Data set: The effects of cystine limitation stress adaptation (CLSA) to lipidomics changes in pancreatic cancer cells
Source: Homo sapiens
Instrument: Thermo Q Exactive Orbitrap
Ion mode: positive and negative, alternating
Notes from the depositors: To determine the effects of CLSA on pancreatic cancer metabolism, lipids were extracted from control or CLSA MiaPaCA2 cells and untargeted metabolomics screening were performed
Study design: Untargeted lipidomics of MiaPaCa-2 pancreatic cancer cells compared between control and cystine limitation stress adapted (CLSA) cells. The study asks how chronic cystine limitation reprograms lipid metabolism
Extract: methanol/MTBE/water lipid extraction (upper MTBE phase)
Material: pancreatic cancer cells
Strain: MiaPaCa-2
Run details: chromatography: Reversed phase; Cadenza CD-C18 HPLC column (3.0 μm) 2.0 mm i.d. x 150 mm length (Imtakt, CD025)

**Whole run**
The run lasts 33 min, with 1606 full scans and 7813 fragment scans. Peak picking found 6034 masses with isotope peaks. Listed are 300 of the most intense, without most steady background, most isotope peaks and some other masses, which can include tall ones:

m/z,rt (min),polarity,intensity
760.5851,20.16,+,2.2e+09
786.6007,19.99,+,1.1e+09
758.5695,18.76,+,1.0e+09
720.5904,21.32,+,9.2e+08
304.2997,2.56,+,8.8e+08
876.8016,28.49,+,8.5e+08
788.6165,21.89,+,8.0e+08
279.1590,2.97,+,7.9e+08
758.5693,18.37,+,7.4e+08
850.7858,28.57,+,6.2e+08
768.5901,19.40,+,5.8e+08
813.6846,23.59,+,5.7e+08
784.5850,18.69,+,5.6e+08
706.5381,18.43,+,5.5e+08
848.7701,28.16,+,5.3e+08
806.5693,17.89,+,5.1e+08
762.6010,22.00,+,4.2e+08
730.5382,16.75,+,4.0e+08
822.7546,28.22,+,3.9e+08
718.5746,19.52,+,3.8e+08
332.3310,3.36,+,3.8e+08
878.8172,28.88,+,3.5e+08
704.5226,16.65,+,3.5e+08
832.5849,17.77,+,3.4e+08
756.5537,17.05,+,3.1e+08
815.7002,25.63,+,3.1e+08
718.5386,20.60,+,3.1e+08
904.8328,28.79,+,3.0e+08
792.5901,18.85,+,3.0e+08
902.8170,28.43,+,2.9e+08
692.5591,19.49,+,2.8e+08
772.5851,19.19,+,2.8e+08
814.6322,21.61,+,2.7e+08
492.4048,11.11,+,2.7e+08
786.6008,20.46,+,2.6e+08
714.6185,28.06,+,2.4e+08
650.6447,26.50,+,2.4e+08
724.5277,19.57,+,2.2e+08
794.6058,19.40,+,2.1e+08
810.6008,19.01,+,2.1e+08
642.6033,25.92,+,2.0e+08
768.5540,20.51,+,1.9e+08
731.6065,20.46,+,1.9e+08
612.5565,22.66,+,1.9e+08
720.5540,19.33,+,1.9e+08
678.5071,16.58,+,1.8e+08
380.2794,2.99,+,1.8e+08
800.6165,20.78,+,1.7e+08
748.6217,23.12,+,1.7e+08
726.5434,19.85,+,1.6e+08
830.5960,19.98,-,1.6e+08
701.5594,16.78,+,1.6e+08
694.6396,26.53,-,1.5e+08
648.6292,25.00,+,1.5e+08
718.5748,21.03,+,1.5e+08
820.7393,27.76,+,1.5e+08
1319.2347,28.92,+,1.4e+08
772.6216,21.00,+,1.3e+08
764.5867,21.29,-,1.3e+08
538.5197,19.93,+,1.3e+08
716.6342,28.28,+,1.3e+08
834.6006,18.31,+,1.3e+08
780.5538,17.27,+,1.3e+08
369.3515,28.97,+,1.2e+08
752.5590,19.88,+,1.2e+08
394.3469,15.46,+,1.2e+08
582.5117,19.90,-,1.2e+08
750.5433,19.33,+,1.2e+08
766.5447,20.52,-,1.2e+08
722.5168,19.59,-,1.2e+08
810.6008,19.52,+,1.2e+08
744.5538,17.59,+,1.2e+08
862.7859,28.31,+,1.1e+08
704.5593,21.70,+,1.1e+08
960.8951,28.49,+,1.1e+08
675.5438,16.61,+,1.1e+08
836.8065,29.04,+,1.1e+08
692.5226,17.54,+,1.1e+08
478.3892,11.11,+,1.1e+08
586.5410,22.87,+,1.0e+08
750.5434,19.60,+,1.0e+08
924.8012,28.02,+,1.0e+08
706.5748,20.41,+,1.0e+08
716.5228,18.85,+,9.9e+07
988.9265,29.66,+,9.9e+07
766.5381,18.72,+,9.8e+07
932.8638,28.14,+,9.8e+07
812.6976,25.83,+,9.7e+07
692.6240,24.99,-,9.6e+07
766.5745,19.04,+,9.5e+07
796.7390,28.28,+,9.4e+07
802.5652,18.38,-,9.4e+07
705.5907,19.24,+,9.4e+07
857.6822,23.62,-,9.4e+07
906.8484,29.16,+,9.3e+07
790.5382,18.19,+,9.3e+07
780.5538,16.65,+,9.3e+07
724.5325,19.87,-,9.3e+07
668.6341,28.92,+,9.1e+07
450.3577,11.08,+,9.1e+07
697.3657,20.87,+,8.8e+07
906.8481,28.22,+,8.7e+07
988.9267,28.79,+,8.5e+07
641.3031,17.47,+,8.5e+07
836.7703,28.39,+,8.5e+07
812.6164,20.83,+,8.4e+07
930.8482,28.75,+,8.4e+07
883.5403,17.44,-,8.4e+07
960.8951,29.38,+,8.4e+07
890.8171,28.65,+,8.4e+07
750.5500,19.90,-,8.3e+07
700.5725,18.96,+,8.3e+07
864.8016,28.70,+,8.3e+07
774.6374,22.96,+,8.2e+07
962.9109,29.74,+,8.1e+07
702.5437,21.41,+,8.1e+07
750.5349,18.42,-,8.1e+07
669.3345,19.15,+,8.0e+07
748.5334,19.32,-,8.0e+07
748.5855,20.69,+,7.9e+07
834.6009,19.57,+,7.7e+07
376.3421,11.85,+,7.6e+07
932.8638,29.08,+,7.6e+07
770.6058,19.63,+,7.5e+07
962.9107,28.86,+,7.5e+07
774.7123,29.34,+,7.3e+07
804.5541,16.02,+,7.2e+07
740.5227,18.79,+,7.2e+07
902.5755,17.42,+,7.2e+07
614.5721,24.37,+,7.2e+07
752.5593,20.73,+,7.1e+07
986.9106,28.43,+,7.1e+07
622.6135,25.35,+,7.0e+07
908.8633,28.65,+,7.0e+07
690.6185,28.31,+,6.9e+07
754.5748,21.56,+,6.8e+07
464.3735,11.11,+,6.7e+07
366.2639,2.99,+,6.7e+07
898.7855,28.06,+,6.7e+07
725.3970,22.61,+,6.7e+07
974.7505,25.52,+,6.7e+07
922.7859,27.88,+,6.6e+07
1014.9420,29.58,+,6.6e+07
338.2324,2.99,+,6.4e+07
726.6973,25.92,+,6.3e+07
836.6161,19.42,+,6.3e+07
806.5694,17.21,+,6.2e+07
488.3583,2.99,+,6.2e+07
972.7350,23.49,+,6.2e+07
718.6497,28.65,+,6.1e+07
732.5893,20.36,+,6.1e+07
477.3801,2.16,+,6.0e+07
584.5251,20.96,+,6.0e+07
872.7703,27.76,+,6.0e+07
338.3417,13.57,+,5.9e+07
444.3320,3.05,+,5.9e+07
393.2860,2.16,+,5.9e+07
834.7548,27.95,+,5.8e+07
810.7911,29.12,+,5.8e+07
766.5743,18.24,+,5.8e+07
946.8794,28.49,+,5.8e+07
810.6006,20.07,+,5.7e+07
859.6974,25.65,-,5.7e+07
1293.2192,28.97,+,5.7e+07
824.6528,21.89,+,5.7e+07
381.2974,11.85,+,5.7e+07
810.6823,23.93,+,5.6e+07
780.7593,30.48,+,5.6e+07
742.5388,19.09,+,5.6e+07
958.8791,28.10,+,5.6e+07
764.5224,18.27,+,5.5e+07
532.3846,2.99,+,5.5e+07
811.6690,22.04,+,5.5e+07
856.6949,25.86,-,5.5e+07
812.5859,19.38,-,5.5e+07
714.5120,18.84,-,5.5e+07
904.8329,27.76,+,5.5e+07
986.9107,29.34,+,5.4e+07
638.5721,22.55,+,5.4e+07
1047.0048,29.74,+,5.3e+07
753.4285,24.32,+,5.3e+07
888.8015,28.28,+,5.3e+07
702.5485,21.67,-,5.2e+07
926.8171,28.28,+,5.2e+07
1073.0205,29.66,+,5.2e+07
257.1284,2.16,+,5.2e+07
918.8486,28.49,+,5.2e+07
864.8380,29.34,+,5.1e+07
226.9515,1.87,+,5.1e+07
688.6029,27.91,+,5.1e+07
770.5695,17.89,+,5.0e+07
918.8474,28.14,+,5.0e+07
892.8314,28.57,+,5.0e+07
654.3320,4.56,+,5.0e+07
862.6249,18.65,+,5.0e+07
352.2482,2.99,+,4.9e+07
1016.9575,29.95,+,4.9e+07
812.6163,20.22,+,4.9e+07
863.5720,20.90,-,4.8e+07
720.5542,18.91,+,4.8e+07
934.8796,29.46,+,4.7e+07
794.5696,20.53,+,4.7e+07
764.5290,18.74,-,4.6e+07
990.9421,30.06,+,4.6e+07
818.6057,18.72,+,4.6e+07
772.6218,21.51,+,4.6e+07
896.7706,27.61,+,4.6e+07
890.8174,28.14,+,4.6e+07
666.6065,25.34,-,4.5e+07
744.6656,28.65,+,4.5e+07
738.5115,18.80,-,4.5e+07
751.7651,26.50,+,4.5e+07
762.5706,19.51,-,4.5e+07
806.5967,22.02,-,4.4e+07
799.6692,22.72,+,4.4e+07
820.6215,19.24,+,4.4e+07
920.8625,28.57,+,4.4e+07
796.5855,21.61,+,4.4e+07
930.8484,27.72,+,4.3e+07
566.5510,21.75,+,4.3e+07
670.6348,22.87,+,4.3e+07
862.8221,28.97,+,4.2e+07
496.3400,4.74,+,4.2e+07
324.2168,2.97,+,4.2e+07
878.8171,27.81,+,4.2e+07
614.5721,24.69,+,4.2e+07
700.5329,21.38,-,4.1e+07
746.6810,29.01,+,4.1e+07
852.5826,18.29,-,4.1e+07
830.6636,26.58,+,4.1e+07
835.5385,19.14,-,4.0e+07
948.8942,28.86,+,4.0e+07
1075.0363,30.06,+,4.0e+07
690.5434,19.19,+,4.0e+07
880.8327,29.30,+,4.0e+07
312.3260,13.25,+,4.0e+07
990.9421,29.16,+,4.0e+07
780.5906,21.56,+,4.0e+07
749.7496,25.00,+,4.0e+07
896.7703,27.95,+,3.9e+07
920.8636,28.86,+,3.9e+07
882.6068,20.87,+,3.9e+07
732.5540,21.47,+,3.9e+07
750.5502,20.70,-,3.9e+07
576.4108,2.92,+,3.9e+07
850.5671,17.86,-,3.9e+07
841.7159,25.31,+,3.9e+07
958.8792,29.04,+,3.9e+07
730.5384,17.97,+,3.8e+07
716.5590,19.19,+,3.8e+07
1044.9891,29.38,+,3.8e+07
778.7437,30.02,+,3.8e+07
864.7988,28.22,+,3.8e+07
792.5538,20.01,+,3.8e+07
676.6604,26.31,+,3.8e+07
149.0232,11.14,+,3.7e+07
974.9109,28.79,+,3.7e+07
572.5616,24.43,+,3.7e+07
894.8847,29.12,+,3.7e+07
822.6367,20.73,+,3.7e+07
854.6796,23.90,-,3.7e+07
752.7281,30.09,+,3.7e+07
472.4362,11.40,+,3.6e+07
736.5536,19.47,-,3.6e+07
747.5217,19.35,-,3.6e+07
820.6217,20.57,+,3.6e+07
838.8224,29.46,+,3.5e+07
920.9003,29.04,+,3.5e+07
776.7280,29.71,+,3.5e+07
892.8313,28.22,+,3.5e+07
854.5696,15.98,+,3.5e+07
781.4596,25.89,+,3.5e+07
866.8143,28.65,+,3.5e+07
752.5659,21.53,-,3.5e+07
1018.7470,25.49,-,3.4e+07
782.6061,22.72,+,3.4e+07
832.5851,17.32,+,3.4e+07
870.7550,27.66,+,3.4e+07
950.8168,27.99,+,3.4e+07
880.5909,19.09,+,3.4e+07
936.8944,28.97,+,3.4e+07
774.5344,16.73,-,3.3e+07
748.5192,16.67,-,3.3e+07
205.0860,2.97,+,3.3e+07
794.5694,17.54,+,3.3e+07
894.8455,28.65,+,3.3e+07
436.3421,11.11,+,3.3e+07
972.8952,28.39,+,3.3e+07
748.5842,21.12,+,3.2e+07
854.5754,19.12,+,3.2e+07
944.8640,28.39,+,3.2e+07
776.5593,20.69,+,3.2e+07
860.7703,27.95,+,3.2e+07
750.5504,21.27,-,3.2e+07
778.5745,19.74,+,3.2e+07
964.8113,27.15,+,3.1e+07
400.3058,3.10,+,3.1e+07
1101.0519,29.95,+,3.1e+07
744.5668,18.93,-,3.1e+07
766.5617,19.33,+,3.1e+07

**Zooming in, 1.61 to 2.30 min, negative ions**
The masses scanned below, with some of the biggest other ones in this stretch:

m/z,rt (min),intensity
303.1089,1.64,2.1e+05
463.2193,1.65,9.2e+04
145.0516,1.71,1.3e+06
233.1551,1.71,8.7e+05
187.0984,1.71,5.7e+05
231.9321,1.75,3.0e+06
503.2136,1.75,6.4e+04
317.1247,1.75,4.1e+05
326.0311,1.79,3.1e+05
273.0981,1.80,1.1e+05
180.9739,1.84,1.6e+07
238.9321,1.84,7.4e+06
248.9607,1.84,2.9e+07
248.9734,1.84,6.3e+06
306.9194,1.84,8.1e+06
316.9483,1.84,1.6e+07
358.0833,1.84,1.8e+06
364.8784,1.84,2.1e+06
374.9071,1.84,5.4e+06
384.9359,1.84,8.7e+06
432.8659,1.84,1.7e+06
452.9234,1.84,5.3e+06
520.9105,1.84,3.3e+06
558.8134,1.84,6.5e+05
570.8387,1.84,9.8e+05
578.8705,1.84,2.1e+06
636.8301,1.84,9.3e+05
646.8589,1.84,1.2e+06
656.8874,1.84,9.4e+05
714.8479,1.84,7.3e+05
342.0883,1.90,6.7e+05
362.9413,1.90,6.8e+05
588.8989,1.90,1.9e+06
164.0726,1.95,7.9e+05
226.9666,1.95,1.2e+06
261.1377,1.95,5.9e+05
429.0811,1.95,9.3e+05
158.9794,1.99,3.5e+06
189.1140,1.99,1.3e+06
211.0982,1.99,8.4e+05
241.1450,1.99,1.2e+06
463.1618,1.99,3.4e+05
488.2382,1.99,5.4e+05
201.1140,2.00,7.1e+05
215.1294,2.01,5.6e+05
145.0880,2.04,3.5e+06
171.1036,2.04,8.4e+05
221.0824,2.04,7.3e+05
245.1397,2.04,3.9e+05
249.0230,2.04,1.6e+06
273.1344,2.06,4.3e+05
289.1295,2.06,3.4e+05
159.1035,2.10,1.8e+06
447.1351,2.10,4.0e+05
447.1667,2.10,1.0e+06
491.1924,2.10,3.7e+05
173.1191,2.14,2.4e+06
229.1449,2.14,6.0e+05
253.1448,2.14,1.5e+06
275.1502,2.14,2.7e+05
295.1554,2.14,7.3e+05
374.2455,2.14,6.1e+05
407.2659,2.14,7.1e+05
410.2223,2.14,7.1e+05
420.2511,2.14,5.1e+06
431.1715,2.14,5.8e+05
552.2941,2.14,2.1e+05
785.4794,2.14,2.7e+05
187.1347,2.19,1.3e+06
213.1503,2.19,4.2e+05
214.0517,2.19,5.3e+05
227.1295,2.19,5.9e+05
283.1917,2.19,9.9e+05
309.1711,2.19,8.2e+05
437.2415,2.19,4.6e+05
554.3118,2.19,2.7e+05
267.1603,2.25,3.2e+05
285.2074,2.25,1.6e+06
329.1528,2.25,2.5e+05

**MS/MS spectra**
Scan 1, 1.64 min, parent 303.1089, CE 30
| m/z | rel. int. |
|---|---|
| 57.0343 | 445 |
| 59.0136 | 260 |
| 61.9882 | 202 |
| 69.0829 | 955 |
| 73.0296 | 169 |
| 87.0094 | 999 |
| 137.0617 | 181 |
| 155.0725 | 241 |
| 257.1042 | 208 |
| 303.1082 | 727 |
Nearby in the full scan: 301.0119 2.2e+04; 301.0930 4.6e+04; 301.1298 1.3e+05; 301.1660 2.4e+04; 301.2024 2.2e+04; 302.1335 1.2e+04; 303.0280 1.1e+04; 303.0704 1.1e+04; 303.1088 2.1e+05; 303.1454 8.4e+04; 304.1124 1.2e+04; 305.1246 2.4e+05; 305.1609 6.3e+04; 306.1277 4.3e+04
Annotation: Tentative composition C13H19O8-.
Peak formulas, by exact mass:
303.1082: C13H19O8- (precursor)
257.1042: C12H17O6- (loss of CH2O2)
155.0725: C8H11O3-
137.0617: C8H9O2-
87.0094: C3H3O3-
73.0296: C3H5O2-
59.0136: C2H3O2-
57.0343: C3H5O-

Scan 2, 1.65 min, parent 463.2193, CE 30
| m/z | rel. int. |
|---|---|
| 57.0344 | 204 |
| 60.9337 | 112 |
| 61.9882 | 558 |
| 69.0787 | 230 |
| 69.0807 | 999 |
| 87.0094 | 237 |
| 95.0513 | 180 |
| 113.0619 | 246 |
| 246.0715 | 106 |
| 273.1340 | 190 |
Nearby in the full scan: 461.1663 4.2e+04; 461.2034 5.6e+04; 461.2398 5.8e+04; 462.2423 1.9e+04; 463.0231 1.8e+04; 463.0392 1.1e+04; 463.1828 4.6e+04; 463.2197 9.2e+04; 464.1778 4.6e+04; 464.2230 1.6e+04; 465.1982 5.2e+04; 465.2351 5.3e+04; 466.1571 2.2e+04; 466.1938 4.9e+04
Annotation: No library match. Formula: undetermined. Low-mass fragments fit 87.0094 C3H3O3-, 57.0344 C3H5O-.

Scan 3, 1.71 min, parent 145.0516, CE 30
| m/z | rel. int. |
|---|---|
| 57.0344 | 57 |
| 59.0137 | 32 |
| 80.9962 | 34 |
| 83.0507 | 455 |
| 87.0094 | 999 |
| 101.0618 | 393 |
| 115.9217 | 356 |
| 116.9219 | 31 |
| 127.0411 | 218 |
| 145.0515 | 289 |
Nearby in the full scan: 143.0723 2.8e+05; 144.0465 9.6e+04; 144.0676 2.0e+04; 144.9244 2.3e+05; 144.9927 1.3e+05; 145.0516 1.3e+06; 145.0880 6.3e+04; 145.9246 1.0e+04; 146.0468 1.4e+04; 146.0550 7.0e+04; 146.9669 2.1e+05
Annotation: Tentative composition C6H9O4-.
Peak formulas, by exact mass:
145.0515: C6H9O4- (precursor)
127.0411: C6H7O3- (loss of H2O)
101.0618: C5H9O2- (loss of CO2)
87.0094: C3H3O3- (loss of C3H6O)
83.0507: C5H7O- (loss of CH2O3)
57.0344: C3H5O- (loss of C3H4O3)

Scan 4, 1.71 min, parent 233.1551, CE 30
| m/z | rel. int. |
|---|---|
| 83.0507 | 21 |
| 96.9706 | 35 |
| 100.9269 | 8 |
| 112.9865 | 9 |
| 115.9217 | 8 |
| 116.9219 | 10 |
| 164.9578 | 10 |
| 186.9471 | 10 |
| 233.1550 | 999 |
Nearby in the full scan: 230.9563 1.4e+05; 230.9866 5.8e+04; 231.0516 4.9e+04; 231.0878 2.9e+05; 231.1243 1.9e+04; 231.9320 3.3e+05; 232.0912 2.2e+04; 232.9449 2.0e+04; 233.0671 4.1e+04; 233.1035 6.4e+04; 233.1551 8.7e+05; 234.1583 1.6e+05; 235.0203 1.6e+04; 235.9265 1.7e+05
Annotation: Tentative composition C15H21O2-. A better scan would help confirm this.

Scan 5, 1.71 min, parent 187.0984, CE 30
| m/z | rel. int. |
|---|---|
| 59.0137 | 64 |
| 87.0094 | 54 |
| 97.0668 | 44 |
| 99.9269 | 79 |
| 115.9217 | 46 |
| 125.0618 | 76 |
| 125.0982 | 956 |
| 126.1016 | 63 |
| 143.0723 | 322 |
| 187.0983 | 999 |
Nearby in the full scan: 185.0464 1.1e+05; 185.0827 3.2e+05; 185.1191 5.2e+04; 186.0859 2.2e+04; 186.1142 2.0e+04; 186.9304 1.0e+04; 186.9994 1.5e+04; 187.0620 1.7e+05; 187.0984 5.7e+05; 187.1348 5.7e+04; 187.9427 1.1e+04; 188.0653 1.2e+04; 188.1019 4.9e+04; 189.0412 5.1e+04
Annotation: Ion C9H15O4-, likely [M-H]- of C9H16O4; structure open.
Possible structures for C9H16O4 [M-H]- (probability):
17% Azelaic acid, O=C(O)CCCCCCCC(=O)O
4% Aspinonene, CC(O)C=CC(O)(CO)C1OC1C
79% not listed
Peak formulas, by exact mass:
187.0983: C9H15O4- (precursor)
143.0723: C7H11O3- (loss of C2H4O)
125.0982: C8H13O- (loss of CH2O3)
125.0618: C7H9O2- (loss of C2H6O2)
97.0668: C6H9O- (loss of C3H6O3)
87.0094: C3H3O3-
59.0137: C2H3O2-

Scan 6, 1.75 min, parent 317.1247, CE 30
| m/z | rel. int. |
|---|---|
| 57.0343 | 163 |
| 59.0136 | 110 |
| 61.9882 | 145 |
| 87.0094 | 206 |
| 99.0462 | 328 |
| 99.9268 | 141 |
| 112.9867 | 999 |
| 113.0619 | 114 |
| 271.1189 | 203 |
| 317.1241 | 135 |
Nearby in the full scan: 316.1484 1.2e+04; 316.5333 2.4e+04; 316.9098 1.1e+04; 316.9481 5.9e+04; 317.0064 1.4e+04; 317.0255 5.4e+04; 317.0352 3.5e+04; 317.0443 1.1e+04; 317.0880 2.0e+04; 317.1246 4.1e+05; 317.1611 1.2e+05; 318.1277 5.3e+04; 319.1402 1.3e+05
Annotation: Tentative composition C14H21O8-. This spectrum alone may not be enough to confirm it.

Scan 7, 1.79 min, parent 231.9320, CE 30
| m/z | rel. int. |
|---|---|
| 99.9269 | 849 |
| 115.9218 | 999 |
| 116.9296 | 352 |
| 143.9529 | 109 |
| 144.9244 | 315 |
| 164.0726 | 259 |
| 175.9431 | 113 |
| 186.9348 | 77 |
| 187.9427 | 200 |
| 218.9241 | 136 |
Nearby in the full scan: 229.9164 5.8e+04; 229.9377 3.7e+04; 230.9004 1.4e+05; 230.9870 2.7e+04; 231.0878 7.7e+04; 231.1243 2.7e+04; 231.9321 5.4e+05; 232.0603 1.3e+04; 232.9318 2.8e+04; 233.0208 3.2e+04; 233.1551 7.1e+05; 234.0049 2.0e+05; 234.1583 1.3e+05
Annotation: Likely inorganic or metal-containing ion.

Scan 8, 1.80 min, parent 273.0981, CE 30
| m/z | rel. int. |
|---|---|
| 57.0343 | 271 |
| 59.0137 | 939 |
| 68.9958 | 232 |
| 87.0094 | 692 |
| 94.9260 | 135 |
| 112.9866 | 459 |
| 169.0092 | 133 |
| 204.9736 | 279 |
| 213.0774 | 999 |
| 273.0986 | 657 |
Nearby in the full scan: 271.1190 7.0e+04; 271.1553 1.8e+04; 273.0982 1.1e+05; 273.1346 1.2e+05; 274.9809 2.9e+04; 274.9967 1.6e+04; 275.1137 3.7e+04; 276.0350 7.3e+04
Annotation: The ion is C12H17O7-.
Peak formulas, by exact mass:
273.0986: C12H17O7- (precursor)
213.0774: C10H13O5- (loss of C2H4O2)
87.0094: C3H3O3-
59.0137: C2H3O2-
57.0343: C3H5O-

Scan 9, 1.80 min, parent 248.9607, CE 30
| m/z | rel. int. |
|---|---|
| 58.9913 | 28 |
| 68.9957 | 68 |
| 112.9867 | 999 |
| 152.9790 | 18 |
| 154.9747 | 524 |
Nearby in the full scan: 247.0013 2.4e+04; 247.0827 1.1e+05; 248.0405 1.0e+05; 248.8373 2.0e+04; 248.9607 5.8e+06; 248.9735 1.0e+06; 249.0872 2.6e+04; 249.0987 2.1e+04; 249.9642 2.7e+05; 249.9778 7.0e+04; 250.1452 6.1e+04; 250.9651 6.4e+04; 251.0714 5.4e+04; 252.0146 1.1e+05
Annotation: Likely inorganic or metal-containing ion.

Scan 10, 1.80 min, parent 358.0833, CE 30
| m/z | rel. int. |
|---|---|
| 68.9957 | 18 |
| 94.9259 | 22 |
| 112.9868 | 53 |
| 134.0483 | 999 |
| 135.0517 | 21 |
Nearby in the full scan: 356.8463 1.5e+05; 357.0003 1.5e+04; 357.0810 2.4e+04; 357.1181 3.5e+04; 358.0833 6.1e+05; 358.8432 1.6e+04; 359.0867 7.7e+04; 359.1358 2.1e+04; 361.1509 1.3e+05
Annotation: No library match. Formula candidates: C15H15F3N3O2S- 0.74; C20H12N3O4- 0.24. If right, neutral C15H16F3N3O2S, [M-H]-.

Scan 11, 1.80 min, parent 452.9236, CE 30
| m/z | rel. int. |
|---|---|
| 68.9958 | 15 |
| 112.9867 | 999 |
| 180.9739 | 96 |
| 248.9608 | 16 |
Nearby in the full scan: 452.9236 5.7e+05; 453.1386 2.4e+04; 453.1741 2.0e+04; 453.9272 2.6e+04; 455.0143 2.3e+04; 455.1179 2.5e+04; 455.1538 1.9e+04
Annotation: Probably not a sample metabolite as such: salt cluster ion, C7H7O14Na6-.

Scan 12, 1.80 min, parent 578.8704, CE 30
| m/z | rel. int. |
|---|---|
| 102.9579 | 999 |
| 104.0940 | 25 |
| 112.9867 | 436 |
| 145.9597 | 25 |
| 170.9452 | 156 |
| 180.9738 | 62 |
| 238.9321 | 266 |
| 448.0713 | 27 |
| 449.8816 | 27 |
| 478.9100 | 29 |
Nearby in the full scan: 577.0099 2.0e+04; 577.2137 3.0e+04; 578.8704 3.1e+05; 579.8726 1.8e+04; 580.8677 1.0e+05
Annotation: Likely inorganic or metal-containing ion.

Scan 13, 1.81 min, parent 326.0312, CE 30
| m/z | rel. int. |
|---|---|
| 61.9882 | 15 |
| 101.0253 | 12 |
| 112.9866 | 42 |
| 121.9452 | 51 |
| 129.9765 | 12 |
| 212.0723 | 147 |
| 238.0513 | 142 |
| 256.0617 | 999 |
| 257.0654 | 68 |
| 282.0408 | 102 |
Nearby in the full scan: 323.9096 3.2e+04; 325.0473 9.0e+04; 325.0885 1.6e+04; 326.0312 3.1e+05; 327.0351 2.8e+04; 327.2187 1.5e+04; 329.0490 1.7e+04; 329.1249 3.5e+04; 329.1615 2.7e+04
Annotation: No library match. Formula candidates: C14H10F2NO4S- 0.28. Losses from the precursor: CO2 to 282.0408.

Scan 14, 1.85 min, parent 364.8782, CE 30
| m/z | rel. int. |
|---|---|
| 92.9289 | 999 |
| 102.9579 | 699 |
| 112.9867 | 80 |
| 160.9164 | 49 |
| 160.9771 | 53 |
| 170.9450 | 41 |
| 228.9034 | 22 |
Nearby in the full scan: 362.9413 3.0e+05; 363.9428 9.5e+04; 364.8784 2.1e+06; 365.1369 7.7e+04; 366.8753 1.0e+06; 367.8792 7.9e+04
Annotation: Likely inorganic or metal-containing ion.

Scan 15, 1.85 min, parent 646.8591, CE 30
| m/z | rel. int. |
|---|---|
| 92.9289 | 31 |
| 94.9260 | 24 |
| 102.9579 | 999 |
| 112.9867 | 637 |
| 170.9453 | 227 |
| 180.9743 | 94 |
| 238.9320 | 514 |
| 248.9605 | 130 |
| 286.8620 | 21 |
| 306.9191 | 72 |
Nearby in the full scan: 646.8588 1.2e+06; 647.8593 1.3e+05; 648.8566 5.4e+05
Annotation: Likely inorganic or metal-containing ion.

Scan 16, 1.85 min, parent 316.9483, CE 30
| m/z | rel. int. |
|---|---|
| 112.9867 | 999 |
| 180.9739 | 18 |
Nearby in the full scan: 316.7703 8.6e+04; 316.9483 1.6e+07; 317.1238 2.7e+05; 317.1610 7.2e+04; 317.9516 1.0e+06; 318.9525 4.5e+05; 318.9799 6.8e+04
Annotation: Probably not a sample metabolite as such: salt cluster ion, C5HO6F6Na2-.

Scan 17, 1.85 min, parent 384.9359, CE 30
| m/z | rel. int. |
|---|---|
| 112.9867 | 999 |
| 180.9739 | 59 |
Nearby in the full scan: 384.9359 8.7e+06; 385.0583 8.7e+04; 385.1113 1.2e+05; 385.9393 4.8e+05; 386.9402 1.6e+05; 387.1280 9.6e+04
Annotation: Probably not a sample metabolite as such: salt cluster ion, C6O6F9Na2-.

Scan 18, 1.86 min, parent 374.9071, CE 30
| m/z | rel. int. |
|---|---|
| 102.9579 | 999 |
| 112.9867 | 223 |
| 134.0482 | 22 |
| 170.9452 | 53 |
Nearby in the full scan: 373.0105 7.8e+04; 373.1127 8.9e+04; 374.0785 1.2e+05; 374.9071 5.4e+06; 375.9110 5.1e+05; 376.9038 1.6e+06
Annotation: Probably not a sample metabolite as such: salt cluster ion, C5H5O10ClNa5-.

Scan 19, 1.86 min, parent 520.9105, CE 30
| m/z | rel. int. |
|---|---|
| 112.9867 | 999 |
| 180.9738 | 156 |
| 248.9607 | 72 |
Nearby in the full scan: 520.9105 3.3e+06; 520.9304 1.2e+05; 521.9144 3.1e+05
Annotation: Likely inorganic or metal-containing ion.

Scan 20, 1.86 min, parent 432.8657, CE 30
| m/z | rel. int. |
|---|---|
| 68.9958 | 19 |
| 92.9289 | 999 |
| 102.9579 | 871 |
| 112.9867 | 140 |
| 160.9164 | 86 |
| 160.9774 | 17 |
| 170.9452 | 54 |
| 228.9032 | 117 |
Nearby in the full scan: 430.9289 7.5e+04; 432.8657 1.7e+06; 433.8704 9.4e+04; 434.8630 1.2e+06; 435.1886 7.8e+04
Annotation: Likely inorganic or metal-containing ion.

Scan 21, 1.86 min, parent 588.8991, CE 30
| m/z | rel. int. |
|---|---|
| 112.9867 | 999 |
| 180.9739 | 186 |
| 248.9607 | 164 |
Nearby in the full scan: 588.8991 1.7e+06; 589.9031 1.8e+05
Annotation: Likely inorganic or metal-containing ion.

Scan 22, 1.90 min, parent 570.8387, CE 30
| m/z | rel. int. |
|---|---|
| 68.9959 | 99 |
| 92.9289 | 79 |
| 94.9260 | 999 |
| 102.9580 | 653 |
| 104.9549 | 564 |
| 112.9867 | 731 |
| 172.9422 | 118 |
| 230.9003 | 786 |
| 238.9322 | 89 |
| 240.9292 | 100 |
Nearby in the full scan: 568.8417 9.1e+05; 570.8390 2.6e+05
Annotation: Likely inorganic or metal-containing ion.

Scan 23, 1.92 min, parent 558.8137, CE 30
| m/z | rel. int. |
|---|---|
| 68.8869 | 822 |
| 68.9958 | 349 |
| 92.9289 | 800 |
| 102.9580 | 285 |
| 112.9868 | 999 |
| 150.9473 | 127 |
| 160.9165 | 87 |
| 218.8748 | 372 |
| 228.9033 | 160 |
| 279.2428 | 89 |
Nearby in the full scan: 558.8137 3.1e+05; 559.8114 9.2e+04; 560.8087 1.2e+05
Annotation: Likely inorganic or metal-containing ion.

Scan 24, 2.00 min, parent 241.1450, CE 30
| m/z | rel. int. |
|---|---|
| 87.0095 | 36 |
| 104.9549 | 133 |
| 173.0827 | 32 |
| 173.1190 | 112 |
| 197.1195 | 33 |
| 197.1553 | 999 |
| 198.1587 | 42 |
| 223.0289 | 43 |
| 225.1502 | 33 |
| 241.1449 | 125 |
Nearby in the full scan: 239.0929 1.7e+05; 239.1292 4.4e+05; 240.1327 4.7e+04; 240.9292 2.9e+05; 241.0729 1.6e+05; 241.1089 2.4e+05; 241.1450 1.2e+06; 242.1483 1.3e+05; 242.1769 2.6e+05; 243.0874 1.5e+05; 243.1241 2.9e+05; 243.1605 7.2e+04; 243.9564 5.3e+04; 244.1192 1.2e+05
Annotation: Ion C13H21O4-, likely [M-H]- of C13H22O4; structure open.
Peak formulas, by exact mass:
241.1449: C13H21O4- (precursor)
197.1553: C12H21O2- (loss of CO2)
173.1190: C9H17O3- (loss of C4H4O)

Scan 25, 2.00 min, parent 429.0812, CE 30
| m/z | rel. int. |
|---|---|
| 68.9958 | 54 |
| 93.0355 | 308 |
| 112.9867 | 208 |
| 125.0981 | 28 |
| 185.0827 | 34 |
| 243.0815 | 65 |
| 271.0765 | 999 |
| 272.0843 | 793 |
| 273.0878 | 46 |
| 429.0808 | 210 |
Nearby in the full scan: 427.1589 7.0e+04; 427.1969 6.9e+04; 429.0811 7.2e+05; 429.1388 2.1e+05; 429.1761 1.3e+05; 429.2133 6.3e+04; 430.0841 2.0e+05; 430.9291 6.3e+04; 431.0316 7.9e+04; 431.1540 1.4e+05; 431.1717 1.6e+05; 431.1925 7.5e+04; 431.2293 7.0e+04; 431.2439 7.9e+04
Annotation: Tentatively O=C1C=CC(=C(c2ccc(O)cc2)c2ccccc2S(=O)(=O)Oc2ccccc2)C=C1 or a related isomer (C25H18O5S, [M-H]-).
Possible structures for C25H18O5S [M-H]- (probability):
42% O=C1C=CC(=C(c2ccc(O)cc2)c2ccccc2S(=O)(=O)Oc2ccccc2)C=C1
3% O=S1(=O)OC(c2ccc(O)cc2)(c2ccc(O)cc2)c2cccc(-c3ccccc3)c21 (in silico)
3% O=S(=O)(O)c1ccc2c(c1)C(c1ccc(O)cc1)(c1ccc(O)cc1)c1ccccc1-2 (in silico)
52% not listed
Peak formulas, by exact mass:
429.0808: C25H17O5S- (precursor)
272.0843: C19H12O2-•
271.0765: C19H11O2-
243.0815: C18H11O-
93.0355: C6H5O-

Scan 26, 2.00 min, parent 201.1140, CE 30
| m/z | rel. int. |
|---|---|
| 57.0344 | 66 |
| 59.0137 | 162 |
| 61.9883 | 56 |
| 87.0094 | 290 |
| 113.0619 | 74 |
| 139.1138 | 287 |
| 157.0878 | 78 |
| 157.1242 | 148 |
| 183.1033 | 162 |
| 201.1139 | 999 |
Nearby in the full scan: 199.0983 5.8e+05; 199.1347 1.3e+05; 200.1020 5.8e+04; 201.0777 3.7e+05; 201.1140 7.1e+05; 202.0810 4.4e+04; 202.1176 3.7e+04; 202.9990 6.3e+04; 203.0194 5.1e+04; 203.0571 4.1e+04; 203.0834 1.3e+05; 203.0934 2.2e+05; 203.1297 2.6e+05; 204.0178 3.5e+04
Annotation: The ion is C10H17O4-.
Peak formulas, by exact mass:
201.1139: C10H17O4- (precursor)
183.1033: C10H15O3- (loss of H2O)
157.1242: C9H17O2- (loss of CO2)
157.0878: C8H13O3- (loss of C2H4O)
139.1138: C9H15O- (loss of CH2O3)
113.0619: C6H9O2- (loss of C4H8O2)
87.0094: C3H3O3-
59.0137: C2H3O2-
57.0344: C3H5O-

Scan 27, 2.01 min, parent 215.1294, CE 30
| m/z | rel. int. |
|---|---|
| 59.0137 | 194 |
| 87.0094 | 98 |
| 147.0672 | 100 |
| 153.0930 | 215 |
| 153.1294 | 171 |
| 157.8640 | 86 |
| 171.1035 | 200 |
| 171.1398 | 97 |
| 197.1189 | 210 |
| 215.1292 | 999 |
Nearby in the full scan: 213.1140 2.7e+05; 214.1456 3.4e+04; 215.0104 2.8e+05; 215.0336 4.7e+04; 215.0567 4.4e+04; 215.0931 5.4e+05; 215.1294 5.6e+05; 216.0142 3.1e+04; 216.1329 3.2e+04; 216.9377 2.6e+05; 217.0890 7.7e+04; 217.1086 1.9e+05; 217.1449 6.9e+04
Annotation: The ion is C11H19O4-.
Peak formulas, by exact mass:
215.1292: C11H19O4- (precursor)
197.1189: C11H17O3- (loss of H2O)
171.1398: C10H19O2- (loss of CO2)
171.1035: C9H15O3- (loss of C2H4O)
153.1294: C10H17O- (loss of CH2O3)
153.0930: C9H13O2- (loss of C2H6O2)
147.0672: C6H11O4- (loss of C5H8)
87.0094: C3H3O3-
59.0137: C2H3O2-

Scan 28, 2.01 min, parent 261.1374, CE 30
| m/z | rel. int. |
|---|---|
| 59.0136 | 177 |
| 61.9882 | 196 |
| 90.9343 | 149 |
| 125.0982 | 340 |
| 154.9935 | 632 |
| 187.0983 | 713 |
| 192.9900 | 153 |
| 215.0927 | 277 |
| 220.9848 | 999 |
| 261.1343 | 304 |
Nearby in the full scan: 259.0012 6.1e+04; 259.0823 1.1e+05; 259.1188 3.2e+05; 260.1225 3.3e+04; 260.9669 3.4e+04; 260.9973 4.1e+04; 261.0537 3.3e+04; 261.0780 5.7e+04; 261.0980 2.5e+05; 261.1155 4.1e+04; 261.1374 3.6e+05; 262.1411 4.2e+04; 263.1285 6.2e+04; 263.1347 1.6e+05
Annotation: Tentative composition C12H21O6-. The spectrum may be mixed.

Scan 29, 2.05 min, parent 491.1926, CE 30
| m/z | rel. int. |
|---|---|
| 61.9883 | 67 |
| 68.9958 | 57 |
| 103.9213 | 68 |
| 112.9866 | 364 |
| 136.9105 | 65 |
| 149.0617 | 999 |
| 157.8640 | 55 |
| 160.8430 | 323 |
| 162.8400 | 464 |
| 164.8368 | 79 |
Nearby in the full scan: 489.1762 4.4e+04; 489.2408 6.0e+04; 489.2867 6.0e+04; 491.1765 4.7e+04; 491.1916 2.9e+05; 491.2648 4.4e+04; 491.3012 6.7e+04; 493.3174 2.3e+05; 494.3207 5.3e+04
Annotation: Tentative composition C25H31O10-.

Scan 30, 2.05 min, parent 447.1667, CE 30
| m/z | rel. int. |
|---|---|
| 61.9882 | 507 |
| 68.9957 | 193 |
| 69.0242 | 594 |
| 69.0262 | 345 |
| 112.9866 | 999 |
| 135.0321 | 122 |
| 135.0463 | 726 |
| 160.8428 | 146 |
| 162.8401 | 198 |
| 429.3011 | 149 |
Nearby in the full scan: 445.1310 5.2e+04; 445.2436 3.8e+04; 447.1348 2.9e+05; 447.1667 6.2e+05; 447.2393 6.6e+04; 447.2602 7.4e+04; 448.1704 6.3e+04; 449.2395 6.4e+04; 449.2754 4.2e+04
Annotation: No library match. Formula: undetermined.

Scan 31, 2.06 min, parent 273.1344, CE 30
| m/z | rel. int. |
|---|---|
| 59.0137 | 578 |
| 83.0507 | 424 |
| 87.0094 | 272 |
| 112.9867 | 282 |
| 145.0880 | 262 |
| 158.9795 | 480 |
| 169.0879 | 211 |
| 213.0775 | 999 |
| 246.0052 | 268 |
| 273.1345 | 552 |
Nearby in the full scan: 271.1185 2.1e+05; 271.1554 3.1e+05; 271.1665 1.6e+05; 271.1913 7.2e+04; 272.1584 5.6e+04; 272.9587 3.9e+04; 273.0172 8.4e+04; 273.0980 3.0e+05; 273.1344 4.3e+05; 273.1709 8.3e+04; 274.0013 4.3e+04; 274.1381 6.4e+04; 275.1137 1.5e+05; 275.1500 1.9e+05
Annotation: The ion is C13H21O6-.
Peak formulas, by exact mass:
273.1345: C13H21O6- (precursor)
213.0775: C10H13O5- (loss of C3H8O)
169.0879: C9H13O3-
145.0880: C7H13O3-
87.0094: C3H3O3-
83.0507: C5H7O-
59.0137: C2H3O2-

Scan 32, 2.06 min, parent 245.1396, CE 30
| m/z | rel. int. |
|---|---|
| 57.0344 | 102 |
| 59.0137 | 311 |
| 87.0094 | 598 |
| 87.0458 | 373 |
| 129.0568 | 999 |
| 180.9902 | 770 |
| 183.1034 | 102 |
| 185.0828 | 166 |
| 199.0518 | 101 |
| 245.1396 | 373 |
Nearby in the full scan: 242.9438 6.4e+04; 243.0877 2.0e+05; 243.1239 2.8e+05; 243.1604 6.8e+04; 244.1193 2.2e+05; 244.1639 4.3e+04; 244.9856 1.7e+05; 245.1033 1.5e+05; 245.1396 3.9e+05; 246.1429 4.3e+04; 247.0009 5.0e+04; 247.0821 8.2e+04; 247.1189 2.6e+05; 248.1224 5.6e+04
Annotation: Tentative composition C12H21O5-.
Peak formulas, by exact mass:
245.1396: C12H21O5- (precursor)
185.0828: C9H13O4- (loss of C3H8O)
183.1034: C10H15O3- (loss of C2H6O2)
129.0568: C6H9O3-
87.0458: C4H7O2-
87.0094: C3H3O3-
59.0137: C2H3O2-
57.0344: C3H5O-

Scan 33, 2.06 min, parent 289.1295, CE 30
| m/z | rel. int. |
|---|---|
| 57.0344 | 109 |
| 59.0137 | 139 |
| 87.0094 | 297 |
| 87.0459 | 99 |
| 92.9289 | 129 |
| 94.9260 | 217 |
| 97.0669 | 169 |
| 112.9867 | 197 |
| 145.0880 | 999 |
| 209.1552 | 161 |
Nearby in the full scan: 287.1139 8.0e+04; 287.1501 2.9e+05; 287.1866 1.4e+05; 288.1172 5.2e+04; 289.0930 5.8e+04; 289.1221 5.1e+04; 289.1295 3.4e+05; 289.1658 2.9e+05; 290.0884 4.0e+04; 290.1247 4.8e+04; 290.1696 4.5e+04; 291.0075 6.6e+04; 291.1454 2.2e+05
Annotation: Tentative composition C13H21O7-. This spectrum alone may not be enough to confirm it. The spectrum may be mixed.
Peak formulas, by exact mass:
145.0880: C7H13O3-
97.0669: C6H9O-
87.0459: C4H7O2-
87.0094: C3H3O3-
59.0137: C2H3O2-
57.0344: C3H5O-

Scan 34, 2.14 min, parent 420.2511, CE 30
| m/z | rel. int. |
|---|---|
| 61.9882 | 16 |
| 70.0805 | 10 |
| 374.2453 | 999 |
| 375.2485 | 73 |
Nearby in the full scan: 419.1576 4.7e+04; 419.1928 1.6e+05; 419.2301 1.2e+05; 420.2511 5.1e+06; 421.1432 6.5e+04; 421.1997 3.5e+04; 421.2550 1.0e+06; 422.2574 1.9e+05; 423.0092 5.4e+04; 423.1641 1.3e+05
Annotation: Tentative composition C22H34N3O5-.
Peak formulas, by exact mass:
374.2453: C21H32N3O3- (loss of CH2O2)

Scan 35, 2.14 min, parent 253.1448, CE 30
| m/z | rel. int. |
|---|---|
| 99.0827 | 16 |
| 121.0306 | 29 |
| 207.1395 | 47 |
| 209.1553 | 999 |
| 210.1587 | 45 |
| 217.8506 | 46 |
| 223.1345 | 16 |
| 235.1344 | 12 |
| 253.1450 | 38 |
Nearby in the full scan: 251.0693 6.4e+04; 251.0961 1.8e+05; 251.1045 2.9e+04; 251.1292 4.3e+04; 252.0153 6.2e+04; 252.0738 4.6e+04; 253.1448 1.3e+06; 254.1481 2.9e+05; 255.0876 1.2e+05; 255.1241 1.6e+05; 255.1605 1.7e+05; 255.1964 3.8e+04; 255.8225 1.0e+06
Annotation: The ion is C14H21O4-.
Peak formulas, by exact mass:
253.1450: C14H21O4- (precursor)
209.1553: C13H21O2- (loss of CO2)
207.1395: C13H19O2- (loss of CH2O2)

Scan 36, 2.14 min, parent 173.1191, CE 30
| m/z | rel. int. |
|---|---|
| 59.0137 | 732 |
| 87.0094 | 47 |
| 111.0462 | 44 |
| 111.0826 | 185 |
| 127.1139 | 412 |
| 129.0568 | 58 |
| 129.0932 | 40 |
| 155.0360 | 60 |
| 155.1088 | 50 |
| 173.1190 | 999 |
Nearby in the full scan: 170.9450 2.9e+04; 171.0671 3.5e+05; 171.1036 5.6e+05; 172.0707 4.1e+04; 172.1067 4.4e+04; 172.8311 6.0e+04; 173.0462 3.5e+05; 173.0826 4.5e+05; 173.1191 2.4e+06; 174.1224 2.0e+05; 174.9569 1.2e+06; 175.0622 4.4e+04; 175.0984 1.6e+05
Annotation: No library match. Formula: undetermined. Losses from the precursor: CH2O2 to 127.1139. Low-mass fragments fit 87.0094 C3H3O3-, 59.0137 C2H3O2-.

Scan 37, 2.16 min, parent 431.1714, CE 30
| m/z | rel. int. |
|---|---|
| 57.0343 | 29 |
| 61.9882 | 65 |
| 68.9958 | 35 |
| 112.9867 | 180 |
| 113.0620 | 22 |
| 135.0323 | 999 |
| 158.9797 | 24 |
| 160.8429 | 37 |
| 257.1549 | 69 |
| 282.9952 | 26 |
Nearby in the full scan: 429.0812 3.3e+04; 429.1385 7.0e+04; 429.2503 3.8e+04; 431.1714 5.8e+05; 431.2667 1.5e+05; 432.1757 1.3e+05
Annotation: Tentative composition C23H27O8-. This ion alone may not settle the call. Much of the strong signal is not assigned to this ion.

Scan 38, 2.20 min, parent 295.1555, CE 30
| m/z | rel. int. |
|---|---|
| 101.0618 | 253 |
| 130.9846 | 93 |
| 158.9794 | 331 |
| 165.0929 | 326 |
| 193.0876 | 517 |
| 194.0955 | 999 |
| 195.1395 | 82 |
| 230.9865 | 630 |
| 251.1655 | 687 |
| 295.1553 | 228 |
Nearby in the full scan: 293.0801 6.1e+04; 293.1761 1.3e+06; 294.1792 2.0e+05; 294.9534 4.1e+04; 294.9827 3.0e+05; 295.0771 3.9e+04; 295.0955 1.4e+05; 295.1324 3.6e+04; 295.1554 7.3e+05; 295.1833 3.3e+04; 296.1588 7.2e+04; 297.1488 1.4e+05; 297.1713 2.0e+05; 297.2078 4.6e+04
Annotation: Ion C16H23O5-, likely [M-H]- of C16H24O5; structure open.
Peak formulas, by exact mass:
295.1553: C16H23O5- (precursor)
251.1655: C15H23O3- (loss of CO2)
195.1395: C12H19O2-
194.0955: C11H14O3-•
193.0876: C11H13O3-
165.0929: C10H13O2-
101.0618: C5H9O2-

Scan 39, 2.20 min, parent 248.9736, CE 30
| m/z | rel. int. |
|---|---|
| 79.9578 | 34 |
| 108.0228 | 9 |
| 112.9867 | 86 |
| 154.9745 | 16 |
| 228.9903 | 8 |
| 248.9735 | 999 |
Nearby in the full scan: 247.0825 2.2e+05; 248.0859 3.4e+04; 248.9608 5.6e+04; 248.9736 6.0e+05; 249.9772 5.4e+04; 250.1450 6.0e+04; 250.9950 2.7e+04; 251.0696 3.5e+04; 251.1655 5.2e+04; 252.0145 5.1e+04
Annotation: Likely inorganic or metal-containing ion.

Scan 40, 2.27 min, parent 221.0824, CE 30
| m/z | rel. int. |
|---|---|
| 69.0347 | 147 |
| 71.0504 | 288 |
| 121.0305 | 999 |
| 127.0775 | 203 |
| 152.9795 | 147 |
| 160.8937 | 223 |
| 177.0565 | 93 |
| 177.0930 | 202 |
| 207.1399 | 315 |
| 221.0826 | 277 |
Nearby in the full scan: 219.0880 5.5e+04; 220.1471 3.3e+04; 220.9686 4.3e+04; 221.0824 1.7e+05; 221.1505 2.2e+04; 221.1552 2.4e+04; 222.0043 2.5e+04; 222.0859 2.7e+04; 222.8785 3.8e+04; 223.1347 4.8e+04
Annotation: Ion C12H13O4-, likely [M-H]- of C12H14O4; structure open. Likely class: Benzene and substituted derivatives.
Possible structures for C12H14O4 [M-H]- (probability):
10% Monobutyl phthalate, CCCCOC(=O)c1ccccc1C(=O)O
90% not listed
Peak formulas, by exact mass:
221.0826: C12H13O4- (precursor)
177.0930: C11H13O2- (loss of CO2)
177.0565: C10H9O3- (loss of C2H4O)
121.0305: C7H5O2-
71.0504: C4H7O-
69.0347: C4H5O-

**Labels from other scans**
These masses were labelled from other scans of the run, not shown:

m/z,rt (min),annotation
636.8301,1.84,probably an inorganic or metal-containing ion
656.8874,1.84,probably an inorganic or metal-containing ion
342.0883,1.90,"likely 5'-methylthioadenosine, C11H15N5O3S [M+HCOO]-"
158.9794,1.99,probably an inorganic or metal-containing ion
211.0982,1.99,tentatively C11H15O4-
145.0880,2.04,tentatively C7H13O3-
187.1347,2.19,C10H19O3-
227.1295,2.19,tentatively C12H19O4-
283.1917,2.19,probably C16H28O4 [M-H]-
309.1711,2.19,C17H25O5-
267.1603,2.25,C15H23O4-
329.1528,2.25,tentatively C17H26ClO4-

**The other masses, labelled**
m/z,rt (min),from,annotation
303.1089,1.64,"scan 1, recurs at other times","tentatively C13H19O8- (perhaps background, or a peak's tail)"
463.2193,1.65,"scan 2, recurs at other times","not assigned (perhaps background, or a peak's tail)"
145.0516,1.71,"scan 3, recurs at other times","tentatively C6H9O4- (perhaps background, or a peak's tail)"
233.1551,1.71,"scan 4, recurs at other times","tentatively C15H21O2- (perhaps background, or a peak's tail)"
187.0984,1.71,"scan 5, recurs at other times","probably C9H16O4 [M-H]- (perhaps background, or a peak's tail)"
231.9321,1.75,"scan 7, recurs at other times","probably an inorganic or metal-containing ion (perhaps background, or a peak's tail)"
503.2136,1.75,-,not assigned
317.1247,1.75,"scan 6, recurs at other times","tentatively C14H21O8- (perhaps background, or a peak's tail)"
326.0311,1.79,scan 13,not assigned
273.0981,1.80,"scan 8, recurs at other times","C12H17O7- (perhaps background, or a peak's tail)"
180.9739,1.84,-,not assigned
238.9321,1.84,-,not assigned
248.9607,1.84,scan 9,probably an inorganic or metal-containing ion
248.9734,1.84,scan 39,probably an inorganic or metal-containing ion
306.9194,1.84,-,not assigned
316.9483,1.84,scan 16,probably a salt cluster ion
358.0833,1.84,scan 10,not assigned
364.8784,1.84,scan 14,probably an inorganic or metal-containing ion
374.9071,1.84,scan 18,probably a salt cluster ion
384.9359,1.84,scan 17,probably a salt cluster ion
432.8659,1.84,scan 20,probably an inorganic or metal-containing ion
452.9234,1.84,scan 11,probably a salt cluster ion
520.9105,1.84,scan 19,probably an inorganic or metal-containing ion
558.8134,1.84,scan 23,probably an inorganic or metal-containing ion
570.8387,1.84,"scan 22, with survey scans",probably an isotope peak of 568.8419
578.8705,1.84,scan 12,probably an inorganic or metal-containing ion
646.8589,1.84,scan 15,probably an inorganic or metal-containing ion
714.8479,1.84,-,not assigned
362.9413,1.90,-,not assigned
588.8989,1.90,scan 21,probably an inorganic or metal-containing ion
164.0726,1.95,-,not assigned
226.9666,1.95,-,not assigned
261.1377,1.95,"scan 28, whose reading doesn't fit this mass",not assigned
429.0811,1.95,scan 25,"tentatively O=C1C=CC(=C(c2ccc(O)cc2)c2ccccc2S(=O)(=O)Oc2ccccc2)C=C1 or an isomer, C25H18O5S [M-H]-, usually a lab contaminant"
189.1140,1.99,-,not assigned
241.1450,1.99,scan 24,probably C13H22O4 [M-H]-
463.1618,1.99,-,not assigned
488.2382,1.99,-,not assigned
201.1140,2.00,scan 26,C10H17O4-
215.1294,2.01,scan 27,C11H19O4-
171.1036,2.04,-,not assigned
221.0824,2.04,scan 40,probably C12H14O4 [M-H]-
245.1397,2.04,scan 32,tentatively C12H21O5-
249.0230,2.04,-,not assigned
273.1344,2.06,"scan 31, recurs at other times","C13H21O6- (perhaps background, or a peak's tail)"
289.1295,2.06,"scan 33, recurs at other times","tentatively C13H21O7- (the spectrum may be mixed) (perhaps background, or a peak's tail)"
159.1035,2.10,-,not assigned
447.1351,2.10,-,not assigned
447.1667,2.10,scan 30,not assigned
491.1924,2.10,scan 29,tentatively C25H31O10-
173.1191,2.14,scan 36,not assigned
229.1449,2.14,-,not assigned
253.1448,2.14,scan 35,C14H21O4-
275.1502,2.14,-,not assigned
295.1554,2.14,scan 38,probably C16H24O5 [M-H]-
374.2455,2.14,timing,probably [M-H]- of the molecule that gives 420.2511 (tentatively C21H33N3O3)
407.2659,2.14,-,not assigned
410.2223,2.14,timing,probably [M+Cl]- of the molecule that gives 420.2511 (tentatively C21H33N3O3)
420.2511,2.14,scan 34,"tentatively C22H34N3O5-, which with 374.2455, 410.2223 and 437.2415 fits [M+HCOO]- of C21H33N3O3"
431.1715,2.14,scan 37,tentatively C23H27O8- (the spectrum may be mixed)
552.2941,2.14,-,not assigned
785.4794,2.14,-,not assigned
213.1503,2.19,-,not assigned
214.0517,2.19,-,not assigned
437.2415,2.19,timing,probably [M+NO3]- of the molecule that gives 420.2511 (tentatively C21H33N3O3)
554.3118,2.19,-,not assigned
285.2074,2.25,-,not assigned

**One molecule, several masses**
- At 2.14 min, 4 masses probably come from one molecule, C21H33N3O3: 420.2511 [M+HCOO]-, 374.2455 [M-H]-, 410.2223 [M+Cl]- and 437.2415 [M+NO3]-.